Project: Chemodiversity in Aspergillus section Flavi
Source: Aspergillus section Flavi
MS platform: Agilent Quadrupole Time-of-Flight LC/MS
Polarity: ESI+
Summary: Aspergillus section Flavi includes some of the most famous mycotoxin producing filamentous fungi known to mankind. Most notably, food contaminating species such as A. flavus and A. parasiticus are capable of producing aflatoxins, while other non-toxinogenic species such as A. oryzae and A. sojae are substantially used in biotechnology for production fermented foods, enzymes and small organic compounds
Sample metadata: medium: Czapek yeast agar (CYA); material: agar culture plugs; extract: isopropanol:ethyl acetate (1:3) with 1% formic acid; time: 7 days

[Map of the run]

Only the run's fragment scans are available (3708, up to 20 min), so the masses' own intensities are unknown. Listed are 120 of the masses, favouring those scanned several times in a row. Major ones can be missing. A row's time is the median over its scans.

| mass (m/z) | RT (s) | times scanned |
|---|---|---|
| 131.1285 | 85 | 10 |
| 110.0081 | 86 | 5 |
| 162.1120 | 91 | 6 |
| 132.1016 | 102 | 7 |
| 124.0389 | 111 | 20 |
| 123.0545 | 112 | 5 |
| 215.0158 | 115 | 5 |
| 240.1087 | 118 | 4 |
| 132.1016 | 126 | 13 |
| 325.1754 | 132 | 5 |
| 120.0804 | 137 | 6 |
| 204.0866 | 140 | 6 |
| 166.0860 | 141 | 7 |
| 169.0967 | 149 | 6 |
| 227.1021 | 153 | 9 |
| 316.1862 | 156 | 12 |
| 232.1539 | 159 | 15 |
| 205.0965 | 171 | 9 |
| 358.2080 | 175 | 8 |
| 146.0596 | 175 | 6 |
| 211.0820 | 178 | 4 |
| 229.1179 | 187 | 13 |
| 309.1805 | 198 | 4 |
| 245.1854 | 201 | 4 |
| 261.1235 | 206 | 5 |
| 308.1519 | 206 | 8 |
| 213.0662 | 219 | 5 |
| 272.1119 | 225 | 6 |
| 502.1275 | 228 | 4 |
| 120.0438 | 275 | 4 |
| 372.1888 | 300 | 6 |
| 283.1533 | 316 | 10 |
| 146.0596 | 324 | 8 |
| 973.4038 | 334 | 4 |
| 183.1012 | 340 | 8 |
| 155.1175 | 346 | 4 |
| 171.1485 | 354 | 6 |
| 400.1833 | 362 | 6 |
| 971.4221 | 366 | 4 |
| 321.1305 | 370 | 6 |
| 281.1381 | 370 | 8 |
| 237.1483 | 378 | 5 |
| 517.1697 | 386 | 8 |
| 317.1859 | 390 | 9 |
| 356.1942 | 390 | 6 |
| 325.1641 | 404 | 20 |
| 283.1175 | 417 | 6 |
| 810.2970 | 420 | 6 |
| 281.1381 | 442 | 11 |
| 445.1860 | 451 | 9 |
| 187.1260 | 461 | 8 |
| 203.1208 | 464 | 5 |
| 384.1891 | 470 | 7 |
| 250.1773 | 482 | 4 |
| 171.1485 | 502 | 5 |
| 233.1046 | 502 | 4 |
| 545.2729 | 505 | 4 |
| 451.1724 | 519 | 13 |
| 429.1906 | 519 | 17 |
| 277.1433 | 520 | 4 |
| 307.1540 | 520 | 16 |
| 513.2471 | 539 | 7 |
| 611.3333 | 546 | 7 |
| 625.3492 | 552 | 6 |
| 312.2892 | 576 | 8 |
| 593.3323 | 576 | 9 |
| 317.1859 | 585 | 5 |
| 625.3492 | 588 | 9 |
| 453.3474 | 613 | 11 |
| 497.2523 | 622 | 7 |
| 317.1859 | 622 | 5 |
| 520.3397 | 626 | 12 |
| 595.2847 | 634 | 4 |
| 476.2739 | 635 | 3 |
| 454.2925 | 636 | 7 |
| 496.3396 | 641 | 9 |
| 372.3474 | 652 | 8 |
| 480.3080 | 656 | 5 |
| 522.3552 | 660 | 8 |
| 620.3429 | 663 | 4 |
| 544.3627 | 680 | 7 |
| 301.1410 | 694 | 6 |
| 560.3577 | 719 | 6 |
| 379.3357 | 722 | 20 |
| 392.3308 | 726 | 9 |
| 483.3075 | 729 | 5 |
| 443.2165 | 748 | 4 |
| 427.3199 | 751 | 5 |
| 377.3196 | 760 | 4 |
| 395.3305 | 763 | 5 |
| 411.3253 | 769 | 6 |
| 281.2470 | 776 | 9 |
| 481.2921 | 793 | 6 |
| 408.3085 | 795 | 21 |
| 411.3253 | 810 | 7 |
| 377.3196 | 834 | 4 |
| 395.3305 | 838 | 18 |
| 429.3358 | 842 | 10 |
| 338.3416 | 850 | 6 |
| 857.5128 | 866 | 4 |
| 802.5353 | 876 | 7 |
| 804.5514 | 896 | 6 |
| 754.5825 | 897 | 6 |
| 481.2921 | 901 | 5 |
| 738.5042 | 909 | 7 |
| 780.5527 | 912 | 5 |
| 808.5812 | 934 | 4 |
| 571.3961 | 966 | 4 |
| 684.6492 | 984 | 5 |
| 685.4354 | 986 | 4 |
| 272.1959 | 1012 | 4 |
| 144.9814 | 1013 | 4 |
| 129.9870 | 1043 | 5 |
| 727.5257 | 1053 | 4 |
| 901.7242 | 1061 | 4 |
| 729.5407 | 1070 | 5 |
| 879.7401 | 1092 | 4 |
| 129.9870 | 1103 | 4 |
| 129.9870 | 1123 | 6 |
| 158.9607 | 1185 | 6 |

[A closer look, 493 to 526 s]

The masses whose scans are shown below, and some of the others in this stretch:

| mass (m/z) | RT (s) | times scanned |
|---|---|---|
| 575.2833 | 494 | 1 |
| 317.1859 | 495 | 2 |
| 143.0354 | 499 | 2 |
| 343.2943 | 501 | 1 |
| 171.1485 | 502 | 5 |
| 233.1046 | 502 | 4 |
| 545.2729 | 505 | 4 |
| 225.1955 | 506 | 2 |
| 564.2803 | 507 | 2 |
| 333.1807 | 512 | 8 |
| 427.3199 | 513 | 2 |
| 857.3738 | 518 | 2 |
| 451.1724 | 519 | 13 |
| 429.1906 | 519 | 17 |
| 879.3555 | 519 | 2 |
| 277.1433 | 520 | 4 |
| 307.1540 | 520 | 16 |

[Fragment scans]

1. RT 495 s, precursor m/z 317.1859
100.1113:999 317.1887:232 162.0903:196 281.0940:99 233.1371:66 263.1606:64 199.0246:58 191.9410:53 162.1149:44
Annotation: Small ions: 100.1113 C6H14N+. Formula candidates: C18H25N2O3+, score 0.35.

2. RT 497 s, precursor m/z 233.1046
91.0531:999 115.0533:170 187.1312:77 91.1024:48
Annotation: Best structure, with high confidence: 3-Amino-9-ethylcarbazole, CCn1c2ccccc2c2cc(N)ccc21 (C14H14N2, [M+Na]+). Estimated probability 0.93.
Peaks:
- 115.0533 = C9H7+
- 91.0531 = C7H7+
Ranked candidates for C14H14N2 [M+Na]+:
- 3-Amino-9-ethylcarbazole, CCn1c2ccccc2c2cc(N)ccc21, p=0.93
- none of these, p=0.07

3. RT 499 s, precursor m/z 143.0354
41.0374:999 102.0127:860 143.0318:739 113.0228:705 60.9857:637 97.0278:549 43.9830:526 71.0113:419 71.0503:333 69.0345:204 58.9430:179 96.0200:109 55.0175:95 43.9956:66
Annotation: Precursor loses C2H2O3 to 69.0345. Small ions: 113.0228 C5H5O3+, 55.0175 C3H3O+.

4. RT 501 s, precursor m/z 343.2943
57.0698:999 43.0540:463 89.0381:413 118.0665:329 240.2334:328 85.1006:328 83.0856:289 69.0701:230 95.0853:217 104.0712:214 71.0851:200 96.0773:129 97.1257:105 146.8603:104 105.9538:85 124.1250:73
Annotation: Composition C19H39N2O3+; not identified further. Estimated probability 0.99.
Peaks:
- 104.0712 = C4H10NO2+
- 95.0853 = C7H11+
- 89.0381 = C7H5+
- 85.1006 = C6H13+
- 83.0856 = C6H11+
- 71.0851 = C5H11+
- 69.0701 = C5H9+
- 57.0698 = C4H9+
- 43.0540 = C3H7+

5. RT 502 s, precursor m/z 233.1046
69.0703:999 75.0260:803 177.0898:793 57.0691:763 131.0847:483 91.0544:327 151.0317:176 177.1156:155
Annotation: Small ions: 131.0847 C10H11+, 91.0544 C7H7+, 69.0703 C5H9+, 57.0691 C4H9+. Possible markers: 91.0544 (benzyl or tropylium).

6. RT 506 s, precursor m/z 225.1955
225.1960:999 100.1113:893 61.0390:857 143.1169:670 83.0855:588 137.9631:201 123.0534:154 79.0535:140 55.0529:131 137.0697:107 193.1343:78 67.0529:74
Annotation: [M+H]+, C13H24N2O, O=C(NC1CCCCC1)NC1CCCCC1, Dicyclohexylurea [level 2].
Peaks:
- 225.1960 = C13H25N2O+ precursor
- 143.1169 = C7H15N2O+ (C6H10 lost)
- 100.1113 = C6H14N+
- 83.0855 = C6H11+

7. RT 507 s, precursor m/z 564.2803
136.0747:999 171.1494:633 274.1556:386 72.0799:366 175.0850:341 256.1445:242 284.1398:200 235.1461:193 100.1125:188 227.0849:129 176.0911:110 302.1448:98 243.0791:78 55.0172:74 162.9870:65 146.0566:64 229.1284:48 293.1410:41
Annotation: Tentative composition C30H38N5O6+. Estimated probability 0.74.
Peaks:
- 302.1448 = C11H20N5O5+
- 256.1445 = C15H18N3O+
- 243.0791 = C18H11O+
- 229.1284 = C9H17N4O3+
- 227.0849 = C18H11+
- 175.0850 = C8H9N5+•
- 171.1494 = C9H19N2O+
- 136.0747 = C8H10NO+
- 100.1125 = C6H14N+
- 72.0799 = C4H10N+
- 55.0172 = C3H3O+

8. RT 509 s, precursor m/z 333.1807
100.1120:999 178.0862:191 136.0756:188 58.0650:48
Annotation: Formula candidates: C18H25N2O4+, score 0.83. The first would be C18H24N2O4 as [M+H]+. If C18H25N2O4+: fragment formulas: 178.0862 C10H12NO2+, 136.0756 C8H10NO+, 100.1120 C6H14N+, 58.0650 C3H8N+.

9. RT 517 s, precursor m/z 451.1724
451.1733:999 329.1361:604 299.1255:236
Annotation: Likely formula C24H28O7 ([M+Na]+, ion C24H28NaO7+). Estimated probability 0.99.
Ranked candidates for C24H28O7 [M+Na]+:
- 14-deacetyl astellolide A, CC(=O)OCC12CCCC(C)(CO)C1C(OC(=O)c1ccccc1)CC1=C2COC1=O, p=0.19
- CC(=O)OCC1(C)CCCC2(CO)C3=C(CC(OC(=O)c4ccccc4)C12)C(=O)OC3 (in silico), p=0.04
- none of these, p=0.77

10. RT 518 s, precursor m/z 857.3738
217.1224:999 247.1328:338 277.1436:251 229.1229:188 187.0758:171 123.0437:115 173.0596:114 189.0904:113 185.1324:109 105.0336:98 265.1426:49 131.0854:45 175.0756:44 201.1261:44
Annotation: Likely formula C24H28O7 ([2M+H]+, ion C48H57O14+). This ion alone may not settle the call. Estimated probability 0.77.
Peaks:
- 277.1436 = C16H21O4+
- 265.1426 = C15H21O4+
- 247.1328 = C15H19O3+
- 229.1229 = C15H17O2+
- 217.1224 = C14H17O2+
- 201.1261 = C14H17O+
- 189.0904 = C12H13O2+
- 187.0758 = C12H11O2+
- 185.1324 = C14H17+
- 175.0756 = C11H11O2+
- 173.0596 = C11H9O2+
- 131.0854 = C10H11+
- 123.0437 = C7H7O2+
- 105.0336 = C7H5O+

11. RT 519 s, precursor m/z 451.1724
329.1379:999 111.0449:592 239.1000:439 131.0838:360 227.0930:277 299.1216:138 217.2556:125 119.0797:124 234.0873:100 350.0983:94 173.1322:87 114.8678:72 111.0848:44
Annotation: Composition C24H28NaO7+; not identified further. This scan alone may not settle the call.

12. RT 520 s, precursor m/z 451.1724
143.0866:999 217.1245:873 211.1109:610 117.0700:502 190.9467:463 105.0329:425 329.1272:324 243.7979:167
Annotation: Composition C24H28NaO7+; not identified further. This ion alone may not settle the call.

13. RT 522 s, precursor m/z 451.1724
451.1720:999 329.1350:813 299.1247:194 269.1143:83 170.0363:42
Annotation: Likely formula C24H28O7 ([M+Na]+, ion C24H28NaO7+). Estimated probability 0.99.
Peaks:
- 451.1720 = C24H28NaO7+ precursor
- 329.1350 = C17H22NaO5+
- 299.1247 = C16H20NaO4+
- 269.1143 = C15H18NaO3+
Ranked candidates for C24H28O7 [M+Na]+:
- 14-deacetyl astellolide A, CC(=O)OCC12CCCC(C)(CO)C1C(OC(=O)c1ccccc1)CC1=C2COC1=O, p=0.19
- CC(=O)OCC1(C)CCCC2(CO)C3=C(CC(OC(=O)c4ccccc4)C12)C(=O)OC3 (in silico), p=0.04
- none of these, p=0.77

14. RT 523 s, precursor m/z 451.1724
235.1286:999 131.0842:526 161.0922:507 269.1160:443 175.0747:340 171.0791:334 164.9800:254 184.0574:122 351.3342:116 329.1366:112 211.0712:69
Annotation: Likely formula C24H28O7 ([M+Na]+, ion C24H28NaO7+). This ion alone may not settle the call. Estimated probability 0.87.
Peaks:
- 269.1160 = C17H17O3+
- 235.1286 = C12H20NaO3+
- 175.0747 = C11H11O2+
- 171.0791 = C12H11O+

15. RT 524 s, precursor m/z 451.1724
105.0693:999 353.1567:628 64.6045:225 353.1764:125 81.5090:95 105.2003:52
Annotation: Likely formula C24H28O7 ([M+Na]+, ion C24H28NaO7+). This ion alone may not settle the call. Estimated probability 0.87.
Peaks:
- 105.0693 = C8H9+

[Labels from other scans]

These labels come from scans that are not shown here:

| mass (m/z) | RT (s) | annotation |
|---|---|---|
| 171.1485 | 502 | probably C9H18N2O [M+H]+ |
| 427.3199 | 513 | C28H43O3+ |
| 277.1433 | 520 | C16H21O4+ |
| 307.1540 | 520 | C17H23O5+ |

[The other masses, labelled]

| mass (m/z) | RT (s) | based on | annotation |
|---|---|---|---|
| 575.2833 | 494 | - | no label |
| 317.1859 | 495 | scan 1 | no label |
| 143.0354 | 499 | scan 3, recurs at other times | no label (perhaps background, or a peak's tail) |
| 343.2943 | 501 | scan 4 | C19H39N2O3+ |
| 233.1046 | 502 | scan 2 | 3-Amino-9-ethylcarbazole, C14H14N2 [M+Na]+, usually a lab contaminant |
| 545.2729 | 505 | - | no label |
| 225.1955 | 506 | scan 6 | putatively Dicyclohexylurea, C13H24N2O [M+H]+, usually a lab contaminant |
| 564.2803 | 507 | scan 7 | tentatively C30H38N5O6+ |
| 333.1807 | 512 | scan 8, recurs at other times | no label (perhaps background, or a peak's tail) |
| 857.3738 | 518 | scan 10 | probably C24H28O7 [2M+H]+ |
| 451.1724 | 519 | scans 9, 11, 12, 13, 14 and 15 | probably C24H28O7 [M+Na]+ |
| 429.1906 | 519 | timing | probably [M+H]+ of the molecule that gives 451.1724 (C24H28O7) |
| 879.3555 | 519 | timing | probably [2M+Na]+ of the molecule that gives 451.1724 (C24H28O7) |

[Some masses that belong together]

- At 519 s, 3 masses probably come from one molecule, C24H28O7: 451.1724 [M+Na]+, 429.1906 [M+H]+ and 879.3555 [2M+Na]+.